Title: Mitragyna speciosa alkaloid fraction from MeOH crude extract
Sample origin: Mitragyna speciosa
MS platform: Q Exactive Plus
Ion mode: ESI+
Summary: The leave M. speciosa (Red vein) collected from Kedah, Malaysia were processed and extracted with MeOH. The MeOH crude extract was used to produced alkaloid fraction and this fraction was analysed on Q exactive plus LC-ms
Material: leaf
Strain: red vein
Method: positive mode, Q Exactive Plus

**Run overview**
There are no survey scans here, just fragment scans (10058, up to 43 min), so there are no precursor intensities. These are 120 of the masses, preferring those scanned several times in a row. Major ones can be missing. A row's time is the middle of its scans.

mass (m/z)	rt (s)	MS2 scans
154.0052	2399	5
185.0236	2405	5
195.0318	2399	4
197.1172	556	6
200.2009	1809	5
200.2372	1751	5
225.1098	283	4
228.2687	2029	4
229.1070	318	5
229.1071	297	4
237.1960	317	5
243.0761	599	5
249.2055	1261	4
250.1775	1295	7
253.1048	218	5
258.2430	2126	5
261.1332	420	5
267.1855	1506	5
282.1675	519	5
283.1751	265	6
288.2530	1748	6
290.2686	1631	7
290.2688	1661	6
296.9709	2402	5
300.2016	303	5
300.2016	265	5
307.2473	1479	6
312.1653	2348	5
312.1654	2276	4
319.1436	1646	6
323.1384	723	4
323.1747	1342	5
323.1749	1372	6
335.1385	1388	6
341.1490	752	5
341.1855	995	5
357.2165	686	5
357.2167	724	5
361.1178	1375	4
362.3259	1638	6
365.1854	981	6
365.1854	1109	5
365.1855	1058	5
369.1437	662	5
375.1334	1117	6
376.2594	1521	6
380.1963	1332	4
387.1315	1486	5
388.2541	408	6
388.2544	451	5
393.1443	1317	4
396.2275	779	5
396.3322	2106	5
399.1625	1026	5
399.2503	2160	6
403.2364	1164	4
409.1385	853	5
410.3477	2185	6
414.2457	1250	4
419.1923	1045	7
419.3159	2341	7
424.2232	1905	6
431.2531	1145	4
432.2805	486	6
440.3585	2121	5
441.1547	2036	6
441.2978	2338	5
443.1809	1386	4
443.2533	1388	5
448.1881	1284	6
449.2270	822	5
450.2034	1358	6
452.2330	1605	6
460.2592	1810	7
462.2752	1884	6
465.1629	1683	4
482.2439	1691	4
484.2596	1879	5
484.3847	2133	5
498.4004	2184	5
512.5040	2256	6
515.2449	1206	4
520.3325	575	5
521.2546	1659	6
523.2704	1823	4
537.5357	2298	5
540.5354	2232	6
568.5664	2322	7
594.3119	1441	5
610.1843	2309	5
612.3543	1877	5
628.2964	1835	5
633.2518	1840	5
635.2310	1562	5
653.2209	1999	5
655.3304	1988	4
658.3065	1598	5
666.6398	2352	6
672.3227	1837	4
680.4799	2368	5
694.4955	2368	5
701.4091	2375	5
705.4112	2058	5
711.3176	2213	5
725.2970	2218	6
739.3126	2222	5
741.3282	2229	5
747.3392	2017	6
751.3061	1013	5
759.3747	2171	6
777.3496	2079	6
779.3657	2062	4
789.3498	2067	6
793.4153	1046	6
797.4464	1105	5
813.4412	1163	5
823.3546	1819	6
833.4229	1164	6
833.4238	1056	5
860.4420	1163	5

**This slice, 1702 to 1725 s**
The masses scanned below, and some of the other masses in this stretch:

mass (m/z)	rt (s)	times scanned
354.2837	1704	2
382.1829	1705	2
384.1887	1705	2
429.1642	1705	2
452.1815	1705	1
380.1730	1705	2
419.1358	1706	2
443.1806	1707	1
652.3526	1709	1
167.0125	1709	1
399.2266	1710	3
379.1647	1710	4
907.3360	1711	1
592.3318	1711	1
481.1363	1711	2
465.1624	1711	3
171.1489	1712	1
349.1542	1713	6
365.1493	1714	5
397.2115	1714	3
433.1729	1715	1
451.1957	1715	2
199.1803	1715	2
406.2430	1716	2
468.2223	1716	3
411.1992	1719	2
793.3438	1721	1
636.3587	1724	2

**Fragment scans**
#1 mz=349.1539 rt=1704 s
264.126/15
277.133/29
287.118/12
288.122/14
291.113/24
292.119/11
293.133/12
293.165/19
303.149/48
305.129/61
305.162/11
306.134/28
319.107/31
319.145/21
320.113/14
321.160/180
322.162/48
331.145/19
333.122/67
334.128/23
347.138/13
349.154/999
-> C21H21N2O3+; most likely C21H20N2O3 as [M+H]+. No structure assigned.
Peak assignments: 277.133 C18H17N2O+ (loss of C3H4O2); 287.118 C19H15N2O+ (loss of C2H6O2); 291.113 C18H15N2O2+ (loss of C3H6O); 293.165 C19H21N2O+ (loss of C2O2); 303.149 C20H19N2O+ (loss of CH2O2); 305.129 C19H17N2O2+ (loss of C2H4O); 319.107 C19H15N2O3+ (loss of C2H6); 319.145 C20H19N2O2+ (loss of CH2O); 321.160 C20H21N2O2+ (loss of CO); 331.145 C21H19N2O2+ (loss of H2O); 333.122 C20H17N2O3+ (loss of CH4); 349.154 C21H21N2O3+ (precursor)

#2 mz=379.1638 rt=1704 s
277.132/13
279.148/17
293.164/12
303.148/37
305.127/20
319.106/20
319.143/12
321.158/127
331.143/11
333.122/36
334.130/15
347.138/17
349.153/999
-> C22H23N2O4+; most likely C22H22N2O4 as [M+H]+. No structure assigned.
Peak assignments: 321.158 C20H21N2O2+ (loss of C2H2O2); 349.153 C21H21N2O3+ (loss of CH2O)

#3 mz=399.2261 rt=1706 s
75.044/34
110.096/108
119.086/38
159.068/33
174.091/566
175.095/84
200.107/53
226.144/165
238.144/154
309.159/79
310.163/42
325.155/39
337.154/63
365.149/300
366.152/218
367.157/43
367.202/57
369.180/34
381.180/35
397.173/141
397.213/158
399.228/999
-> [M+H]+ of C23H30N2O4; probably Mitragynine, CCC1CN2CCc3c([nH]c4cccc(OC)c34)C2CC1C(=COC)C(=O)OC or a near isomer.
Chance of each structure for C23H30N2O4 [M+H]+: Mitragynine, CCC1CN2CCc3c([nH]c4cccc(OC)c34)C2CC1C(=COC)C(=O)OC (0.48); not listed (0.52)
Peak assignments: 75.044 C3H7O2+; 110.096 C7H12N+; 119.086 C9H11+; 174.091 C11H12NO+; 200.107 C13H14NO+ (loss of C10H17NO3); 226.144 C12H20NO3+ (loss of C11H11NO); 238.144 C13H20NO3+ (loss of C10H11NO); 309.159 C19H21N2O2+ (loss of C4H10O2); 325.155 C19H21N2O3+ (loss of C4H10O); 337.154 C20H21N2O3+; 367.202 C22H27N2O3+ (loss of CH4O); 369.180 C21H25N2O4+ (loss of C2H6); 399.228 C23H31N2O4+ (precursor)

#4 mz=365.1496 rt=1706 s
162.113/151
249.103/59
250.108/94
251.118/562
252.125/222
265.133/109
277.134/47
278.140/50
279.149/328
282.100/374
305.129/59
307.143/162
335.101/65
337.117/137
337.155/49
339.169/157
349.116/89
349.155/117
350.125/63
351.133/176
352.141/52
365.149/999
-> Tentative composition C21H21N2O4+.
Peak assignments: 249.103 C16H13N2O+ (loss of C5H8O3); 250.108 C13H16NO4+ (loss of C8H5N); 251.118 C16H15N2O+ (loss of C5H6O3); 252.125 C16H16N2O+•; 265.133 C17H17N2O+ (loss of C4H4O3); 277.134 C18H17N2O+ (loss of C3H4O3); 279.149 C18H19N2O+ (loss of C3H2O3); 282.100 C16H14N2O3+•; 305.129 C19H17N2O2+ (loss of C2H4O2); 307.143 C19H19N2O2+ (loss of C2H2O2); 335.101 C19H15N2O4+ (loss of C2H6); 337.117 C19H17N2O4+ (loss of C2H4); 337.155 C20H21N2O3+ (loss of CO); 350.125 C20H18N2O4+•; 351.133 C20H19N2O4+ (loss of CH2); 365.149 C21H21N2O4+ (precursor)

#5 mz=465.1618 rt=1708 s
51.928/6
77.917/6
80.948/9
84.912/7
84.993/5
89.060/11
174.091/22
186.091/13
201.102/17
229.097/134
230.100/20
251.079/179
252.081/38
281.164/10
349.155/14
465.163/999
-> Small ions: 89.060 C4H9O2+. Ranked ion formulas (unconfirmed): C20H25N4O9+ 0.23.

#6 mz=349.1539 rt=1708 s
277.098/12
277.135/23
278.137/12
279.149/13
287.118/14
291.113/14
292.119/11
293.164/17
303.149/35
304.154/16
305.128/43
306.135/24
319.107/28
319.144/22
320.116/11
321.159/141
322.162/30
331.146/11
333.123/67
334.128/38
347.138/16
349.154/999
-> The ion is C21H21N2O3+.
Peak assignments: 277.098 C17H13N2O2+ (loss of C4H8O); 277.135 C18H17N2O+ (loss of C3H4O2); 279.149 C18H19N2O+ (loss of C3H2O2); 287.118 C19H15N2O+ (loss of C2H6O2); 291.113 C18H15N2O2+ (loss of C3H6O); 293.164 C19H21N2O+ (loss of C2O2); 303.149 C20H19N2O+ (loss of CH2O2); 305.128 C19H17N2O2+ (loss of C2H4O); 306.135 C19H18N2O2+•; 319.107 C19H15N2O3+ (loss of C2H6); 319.144 C20H19N2O2+ (loss of CH2O); 321.159 C20H21N2O2+ (loss of CO); 331.146 C21H19N2O2+ (loss of H2O); 333.123 C20H17N2O3+ (loss of CH4); 349.154 C21H21N2O3+ (precursor)

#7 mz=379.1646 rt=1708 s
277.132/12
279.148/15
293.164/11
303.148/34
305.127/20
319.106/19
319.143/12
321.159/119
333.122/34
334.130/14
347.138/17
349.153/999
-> C22H23N2O4+; most likely C22H22N2O4 as [M+H]+. No structure assigned.
Peak assignments: 321.159 C20H21N2O2+ (loss of C2H2O2); 349.153 C21H21N2O3+ (loss of CH2O)

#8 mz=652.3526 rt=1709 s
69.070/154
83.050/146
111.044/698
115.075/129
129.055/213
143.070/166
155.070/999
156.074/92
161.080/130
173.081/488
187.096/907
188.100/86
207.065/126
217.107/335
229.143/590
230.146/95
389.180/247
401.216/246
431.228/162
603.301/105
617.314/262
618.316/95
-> C30H54NO14+; most likely C30H50O14 as [M+NH4]+. No structure assigned.
Peak assignments: 69.070 C5H9+; 83.050 C5H7O+; 111.044 C6H7O2+; 115.075 C6H11O2+; 129.055 C6H9O3+; 143.070 C7H11O3+; 155.070 C8H11O3+; 161.080 C7H13O4+; 173.081 C8H13O4+; 187.096 C9H15O4+; 207.065 C11H11O4+; 217.107 C10H17O5+; 229.143 C12H21O4+; 389.180 C18H29O9+; 401.216 C20H33O8+; 431.228 C21H35O9+; 603.301 C29H47O13+; 617.314 C30H49O13+ (loss of H2O + NH3)

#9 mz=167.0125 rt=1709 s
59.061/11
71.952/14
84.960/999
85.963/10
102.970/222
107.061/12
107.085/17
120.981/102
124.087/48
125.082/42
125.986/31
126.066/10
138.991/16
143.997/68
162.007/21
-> Reads as inorganic or metal-containing ion.

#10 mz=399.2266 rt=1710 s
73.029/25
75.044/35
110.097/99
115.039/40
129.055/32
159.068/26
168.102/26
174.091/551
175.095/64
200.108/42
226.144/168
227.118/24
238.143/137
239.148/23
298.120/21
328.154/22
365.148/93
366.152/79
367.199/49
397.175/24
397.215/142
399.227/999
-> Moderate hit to Mitragynine, CCC1CN2CCc3c([nH]c4cccc(OC)c34)C2CC1C(=COC)C(=O)OC; C23H30N2O4 as [M+H]+. The formula is firmer than the structure.
Peak assignments: 110.097 C7H12N+; 129.055 C6H9O3+; 168.102 C9H14NO2+; 174.091 C11H12NO+; 200.108 C13H14NO+ (loss of C10H17NO3); 226.144 C12H20NO3+ (loss of C11H11NO); 238.143 C13H20NO3+ (loss of C10H11NO); 328.154 C19H22NO4+ (loss of C4H9N); 399.227 C23H31N2O4+ (precursor)

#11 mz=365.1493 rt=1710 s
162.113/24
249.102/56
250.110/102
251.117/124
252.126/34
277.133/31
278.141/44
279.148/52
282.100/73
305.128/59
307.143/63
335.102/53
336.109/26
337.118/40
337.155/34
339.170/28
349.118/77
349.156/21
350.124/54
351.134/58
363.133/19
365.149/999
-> Tentative composition C21H21N2O4+.
Peak assignments: 249.102 C16H13N2O+ (loss of C5H8O3); 250.110 C16H14N2O+•; 251.117 C16H15N2O+ (loss of C5H6O3); 252.126 C16H16N2O+•; 277.133 C18H17N2O+ (loss of C3H4O3); 278.141 C18H18N2O+•; 279.148 C18H19N2O+ (loss of C3H2O3); 282.100 C16H14N2O3+•; 305.128 C19H17N2O2+ (loss of C2H4O2); 307.143 C19H19N2O2+ (loss of C2H2O2); 335.102 C19H15N2O4+ (loss of C2H6); 336.109 C19H16N2O4+•; 337.118 C19H17N2O4+ (loss of C2H4); 337.155 C20H21N2O3+ (loss of CO); 349.118 C20H17N2O4+ (loss of CH4); 351.134 C20H19N2O4+ (loss of CH2); 365.149 C21H21N2O4+ (precursor)

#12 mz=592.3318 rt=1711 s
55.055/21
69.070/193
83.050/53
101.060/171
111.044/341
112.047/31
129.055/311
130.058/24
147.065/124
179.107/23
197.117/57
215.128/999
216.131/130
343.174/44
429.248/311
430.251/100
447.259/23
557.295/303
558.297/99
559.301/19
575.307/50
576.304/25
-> C28H50NO12+; most likely C28H46O12 as [M+NH4]+. No structure assigned.
Chance of each structure for C28H46O12 [M+NH4]+: CC(C)(COC(=O)CCCCC(=O)O)COC(=O)CCCCC(=O)OCC(C)(C)COC(=O)CCCCC(=O)O (in silico) (0.22); not listed (0.78)
Peak assignments: 69.070 C5H9+; 83.050 C5H7O+; 101.060 C5H9O2+; 111.044 C6H7O2+; 129.055 C6H9O3+; 147.065 C6H11O4+; 197.117 C11H17O3+; 215.128 C11H19O4+; 343.174 C17H27O7+; 429.248 C22H37O8+ (loss of C6H13NO4); 557.295 C28H45O11+ (loss of H2O + NH3); 575.307 C28H47O12+ (loss of NH3)

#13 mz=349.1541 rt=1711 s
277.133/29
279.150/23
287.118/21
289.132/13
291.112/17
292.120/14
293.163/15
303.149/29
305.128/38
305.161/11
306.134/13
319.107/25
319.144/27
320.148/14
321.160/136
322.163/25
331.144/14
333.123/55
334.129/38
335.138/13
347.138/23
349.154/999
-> C21H21N2O3+; most likely C21H20N2O3 as [M+H]+. No structure assigned.
Peak assignments: 277.133 C18H17N2O+ (loss of C3H4O2); 279.150 C18H19N2O+ (loss of C3H2O2); 287.118 C19H15N2O+ (loss of C2H6O2); 291.112 C18H15N2O2+ (loss of C3H6O); 292.120 C18H16N2O2+•; 293.163 C19H21N2O+ (loss of C2O2); 303.149 C20H19N2O+ (loss of CH2O2); 305.128 C19H17N2O2+ (loss of C2H4O); 319.107 C19H15N2O3+ (loss of C2H6); 319.144 C20H19N2O2+ (loss of CH2O); 321.160 C20H21N2O2+ (loss of CO); 331.144 C21H19N2O2+ (loss of H2O); 333.123 C20H17N2O3+ (loss of CH4); 335.138 C20H19N2O3+ (loss of CH2); 349.154 C21H21N2O3+ (precursor)

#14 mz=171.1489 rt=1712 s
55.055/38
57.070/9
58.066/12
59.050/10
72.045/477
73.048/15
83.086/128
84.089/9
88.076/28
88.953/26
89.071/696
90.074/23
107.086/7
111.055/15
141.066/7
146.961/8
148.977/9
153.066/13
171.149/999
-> C9H19N2O+; most likely C9H18N2O as [M+H]+. No structure assigned.
Chance of each structure for C9H18N2O [M+H]+: 3-Cyclohexyl-1,1-dimethylurea, CN(C)C(=O)NC1CCCCC1 (0.14); not listed (0.86)
Peak assignments: 55.055 C4H7+ (loss of C5H12N2O); 72.045 C3H6NO+ (loss of C6H13N); 83.086 C6H11+ (loss of C3H8N2O); 88.076 C4H10NO+ (loss of C5H9N); 89.071 C3H9N2O+ (loss of C6H10); 171.149 C9H19N2O+ (precursor)

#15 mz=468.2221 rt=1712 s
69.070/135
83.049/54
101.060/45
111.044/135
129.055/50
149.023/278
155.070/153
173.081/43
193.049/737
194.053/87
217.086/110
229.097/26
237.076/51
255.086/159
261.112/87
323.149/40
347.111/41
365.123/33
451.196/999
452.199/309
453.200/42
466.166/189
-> C23H34NO9+; most likely C23H30O9 as [M+NH4]+. No structure assigned.
Peak assignments: 69.070 C5H9+; 83.049 C5H7O+; 101.060 C5H9O2+; 111.044 C6H7O2+; 129.055 C6H9O3+; 149.023 C8H5O3+; 155.070 C8H11O3+; 173.081 C8H13O4+; 193.049 C10H9O4+; 217.086 C13H13O3+; 237.076 C12H13O5+; 255.086 C12H15O6+; 261.112 C15H17O4+; 451.196 C23H31O9+ (loss of NH3)

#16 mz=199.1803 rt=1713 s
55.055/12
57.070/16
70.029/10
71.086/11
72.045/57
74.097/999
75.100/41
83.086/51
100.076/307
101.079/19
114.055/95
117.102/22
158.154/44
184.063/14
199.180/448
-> C11H23N2O+; most likely C11H22N2O as [M+H]+. No structure assigned.
Chance of each structure for C11H22N2O [M+H]+: 3-cyclohexyl-1,1-diethylurea, CCN(CC)C(=O)NC1CCCCC1 (0.20); not listed (0.80)
Peak assignments: 72.045 C3H6NO+ (loss of C8H17N); 74.097 C4H12N+ (loss of C7H11NO); 83.086 C6H11+ (loss of C5H12N2O); 100.076 C5H10NO+ (loss of C6H13N); 158.154 C9H20NO+ (loss of C2H3N); 199.180 C11H23N2O+ (precursor)

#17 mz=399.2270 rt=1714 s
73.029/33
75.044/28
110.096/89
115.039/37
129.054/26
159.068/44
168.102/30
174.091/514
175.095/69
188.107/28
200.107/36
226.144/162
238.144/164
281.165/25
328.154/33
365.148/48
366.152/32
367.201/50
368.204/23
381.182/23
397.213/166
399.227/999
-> Tentative: Mitragynine (C23H30N2O4, [M+H]+), CCC1CN2CCc3c([nH]c4cccc(OC)c34)C2CC1C(=COC)C(=O)OC, or a close isomer.
Peak assignments: 110.096 C7H12N+; 129.054 C6H9O3+; 168.102 C9H14NO2+; 174.091 C11H12NO+; 188.107 C12H14NO+; 200.107 C13H14NO+ (loss of C10H17NO3); 226.144 C12H20NO3+ (loss of C11H11NO); 238.144 C13H20NO3+ (loss of C10H11NO); 328.154 C19H22NO4+ (loss of C4H9N); 367.201 C22H27N2O3+ (loss of CH4O); 399.227 C23H31N2O4+ (precursor)

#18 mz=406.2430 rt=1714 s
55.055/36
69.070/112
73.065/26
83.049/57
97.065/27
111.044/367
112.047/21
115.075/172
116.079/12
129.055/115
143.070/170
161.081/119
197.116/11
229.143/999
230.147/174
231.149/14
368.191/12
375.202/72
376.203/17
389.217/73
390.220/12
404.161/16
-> C19H36NO8+; most likely C19H32O8 as [M+NH4]+. No structure assigned.
Chance of each structure for C19H32O8 [M+NH4]+: COC(=O)CCCCC(=O)OCC(C)(C)COC(=O)CCCCC(=O)OC (in silico) (0.12); not listed (0.88)
Peak assignments: 69.070 C5H9+; 83.049 C5H7O+; 111.044 C6H7O2+; 115.075 C6H11O2+; 129.055 C6H9O3+; 143.070 C7H11O3+; 161.081 C7H13O4+; 229.143 C12H21O4+ (loss of C7H15NO4); 375.202 C18H31O8+ (loss of CH5N); 389.217 C19H33O8+ (loss of NH3)

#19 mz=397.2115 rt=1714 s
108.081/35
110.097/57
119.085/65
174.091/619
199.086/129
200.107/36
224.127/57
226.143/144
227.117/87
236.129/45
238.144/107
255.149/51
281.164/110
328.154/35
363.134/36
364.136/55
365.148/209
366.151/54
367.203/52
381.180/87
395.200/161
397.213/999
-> C23H29N2O4+; most likely C23H28N2O4 as [M+H]+. No structure assigned.
Chance of each structure for C23H28N2O4 [M+H]+: Paynantheine, C=CC1CN2CCc3c([nH]c4cccc(OC)c34)C2CC1C(=COC)C(=O)OC (0.44); not listed (0.56)
Peak assignments: 108.081 C7H10N+; 110.097 C7H12N+; 119.085 C9H11+; 174.091 C11H12NO+; 199.086 C12H11N2O+ (loss of C11H18O3); 200.107 C13H14NO+ (loss of C10H15NO3); 226.143 C12H20NO3+ (loss of C11H9NO); 227.117 C14H15N2O+ (loss of C9H14O3); 236.129 C13H18NO3+ (loss of C10H11NO); 238.144 C13H20NO3+ (loss of C10H9NO); 255.149 C16H19N2O+ (loss of C7H10O3); 281.164 C18H21N2O+ (loss of C5H8O3); 328.154 C19H22NO4+ (loss of C4H7N); 367.203 C22H27N2O3+ (loss of CH2O); 381.180 C22H25N2O4+ (loss of CH4); 397.213 C23H29N2O4+ (precursor)

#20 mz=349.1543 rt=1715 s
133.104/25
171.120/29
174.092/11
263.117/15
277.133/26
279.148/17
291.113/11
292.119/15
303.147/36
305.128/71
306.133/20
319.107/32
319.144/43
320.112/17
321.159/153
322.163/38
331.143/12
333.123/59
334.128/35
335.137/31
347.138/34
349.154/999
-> C21H21N2O3+; most likely C21H20N2O3 as [M+H]+. No structure assigned.
Peak assignments: 174.092 C11H12NO+ (loss of C10H9NO2); 263.117 C17H15N2O+ (loss of C4H6O2); 277.133 C18H17N2O+ (loss of C3H4O2); 279.148 C18H19N2O+ (loss of C3H2O2); 291.113 C18H15N2O2+ (loss of C3H6O); 305.128 C19H17N2O2+ (loss of C2H4O); 319.107 C19H15N2O3+ (loss of C2H6); 319.144 C20H19N2O2+ (loss of CH2O); 321.159 C20H21N2O2+ (loss of CO); 331.143 C21H19N2O2+ (loss of H2O); 333.123 C20H17N2O3+ (loss of CH4); 335.137 C20H19N2O3+ (loss of CH2); 349.154 C21H21N2O3+ (precursor)

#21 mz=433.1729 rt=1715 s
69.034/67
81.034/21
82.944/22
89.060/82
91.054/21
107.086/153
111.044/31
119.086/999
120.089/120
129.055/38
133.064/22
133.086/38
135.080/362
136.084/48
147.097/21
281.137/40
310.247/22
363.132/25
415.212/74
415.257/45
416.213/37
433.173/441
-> Small ions: 119.086 C9H11+, 107.086 C8H11+, 89.060 C4H9O2+, 69.034 C4H5O+.

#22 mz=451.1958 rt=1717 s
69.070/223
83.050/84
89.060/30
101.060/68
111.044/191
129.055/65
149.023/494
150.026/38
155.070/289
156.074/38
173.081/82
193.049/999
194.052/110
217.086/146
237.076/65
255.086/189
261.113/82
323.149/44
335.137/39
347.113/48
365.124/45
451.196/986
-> Comes out with scan 15, and together they fit one molecule, C23H30O9, as [M+NH4]+ there and [M+H]+ here. That would make the ion C23H31O9+.
Peak assignments: 69.070 C5H9+; 83.050 C5H7O+; 101.060 C5H9O2+; 111.044 C6H7O2+; 129.055 C6H9O3+; 149.023 C8H5O3+; 155.070 C8H11O3+; 173.081 C8H13O4+; 193.049 C10H9O4+; 217.086 C13H13O3+; 237.076 C12H13O5+; 255.086 C12H15O6+ (loss of C11H16O3); 261.113 C15H17O4+ (loss of C8H14O5); 323.149 C17H23O6+ (loss of C6H8O3); 347.113 C18H19O7+ (loss of C5H12O2); 365.124 C18H21O8+ (loss of C5H10O); 451.196 C23H31O9+ (precursor)

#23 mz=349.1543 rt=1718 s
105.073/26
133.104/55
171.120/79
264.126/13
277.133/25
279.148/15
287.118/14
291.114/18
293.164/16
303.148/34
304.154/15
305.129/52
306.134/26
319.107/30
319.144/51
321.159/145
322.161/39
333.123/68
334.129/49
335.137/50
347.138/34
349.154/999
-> Tentative composition C21H21N2O3+.
Peak assignments: 277.133 C18H17N2O+ (loss of C3H4O2); 279.148 C18H19N2O+ (loss of C3H2O2); 287.118 C19H15N2O+ (loss of C2H6O2); 291.114 C18H15N2O2+ (loss of C3H6O); 293.164 C19H21N2O+ (loss of C2O2); 303.148 C20H19N2O+ (loss of CH2O2); 305.129 C19H17N2O2+ (loss of C2H4O); 319.107 C19H15N2O3+ (loss of C2H6); 319.144 C20H19N2O2+ (loss of CH2O); 321.159 C20H21N2O2+ (loss of CO); 333.123 C20H17N2O3+ (loss of CH4); 335.137 C20H19N2O3+ (loss of CH2); 349.154 C21H21N2O3+ (precursor)

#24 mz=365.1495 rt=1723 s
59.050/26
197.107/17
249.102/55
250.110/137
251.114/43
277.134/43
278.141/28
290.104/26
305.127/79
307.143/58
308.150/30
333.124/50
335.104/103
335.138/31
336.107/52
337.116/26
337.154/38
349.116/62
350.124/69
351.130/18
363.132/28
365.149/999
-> C21H21N2O4+; most likely C21H20N2O4 as [M+H]+. No structure assigned.
Peak assignments: 59.050 C3H7O+; 197.107 C13H13N2+ (loss of C8H8O4); 249.102 C16H13N2O+ (loss of C5H8O3); 250.110 C16H14N2O+•; 277.134 C18H17N2O+ (loss of C3H4O3); 278.141 C18H18N2O+•; 290.104 C18H14N2O2+•; 305.127 C19H17N2O2+ (loss of C2H4O2); 307.143 C19H19N2O2+ (loss of C2H2O2); 333.124 C20H17N2O3+ (loss of CH4O); 335.104 C19H15N2O4+ (loss of C2H6); 335.138 C20H19N2O3+ (loss of CH2O); 337.154 C20H21N2O3+ (loss of CO); 350.124 C20H18N2O4+•; 365.149 C21H21N2O4+ (precursor)

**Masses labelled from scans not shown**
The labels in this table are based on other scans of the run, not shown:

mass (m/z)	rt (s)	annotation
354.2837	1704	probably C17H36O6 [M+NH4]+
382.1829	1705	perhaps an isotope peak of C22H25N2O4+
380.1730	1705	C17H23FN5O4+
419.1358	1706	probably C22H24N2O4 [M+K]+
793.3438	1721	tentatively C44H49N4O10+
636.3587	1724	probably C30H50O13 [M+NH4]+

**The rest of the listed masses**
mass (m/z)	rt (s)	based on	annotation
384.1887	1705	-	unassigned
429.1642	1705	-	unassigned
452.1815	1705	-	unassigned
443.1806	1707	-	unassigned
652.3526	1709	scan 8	probably C30H50O14 [M+NH4]+
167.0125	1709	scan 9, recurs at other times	probably an inorganic or metal-containing ion (perhaps background, or a peak's tail)
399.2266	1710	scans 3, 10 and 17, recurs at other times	likely Mitragynine or an isomer, C23H30N2O4 [M+H]+ (perhaps background, or a peak's tail)
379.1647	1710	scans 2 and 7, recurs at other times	probably C22H22N2O4 [M+H]+ (perhaps background, or a peak's tail)
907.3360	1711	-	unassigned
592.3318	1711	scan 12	probably C28H46O12 [M+NH4]+
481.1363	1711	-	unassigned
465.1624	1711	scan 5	unassigned
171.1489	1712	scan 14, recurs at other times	probably C9H18N2O [M+H]+ (perhaps background, or a peak's tail)
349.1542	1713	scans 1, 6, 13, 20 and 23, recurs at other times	probably C21H20N2O3 [M+H]+ (perhaps background, or a peak's tail)
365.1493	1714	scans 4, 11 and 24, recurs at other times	probably C21H20N2O4 [M+H]+ (perhaps background, or a peak's tail)
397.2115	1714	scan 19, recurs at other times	probably C23H28N2O4 [M+H]+ (perhaps background, or a peak's tail)
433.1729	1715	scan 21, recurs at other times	unassigned (perhaps background, or a peak's tail)
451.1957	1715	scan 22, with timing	probably [M+H]+ of the molecule that gives 468.2223 (C23H30O9)
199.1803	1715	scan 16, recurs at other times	probably C11H22N2O [M+H]+ (perhaps background, or a peak's tail)
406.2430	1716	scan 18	probably C19H32O8 [M+NH4]+
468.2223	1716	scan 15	probably C23H30O9 [M+NH4]+
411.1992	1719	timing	probably [M+Na]+ of the molecule that gives 406.2430 (C19H32O8)

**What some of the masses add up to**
- At 1716 s, 2 masses probably come from one molecule, C19H32O8: 406.2430 [M+NH4]+ and 411.1992 [M+Na]+.
- At 1716 s, 2 masses probably come from one molecule, C23H30O9: 468.2223 [M+NH4]+ and 451.1957 [M+H]+.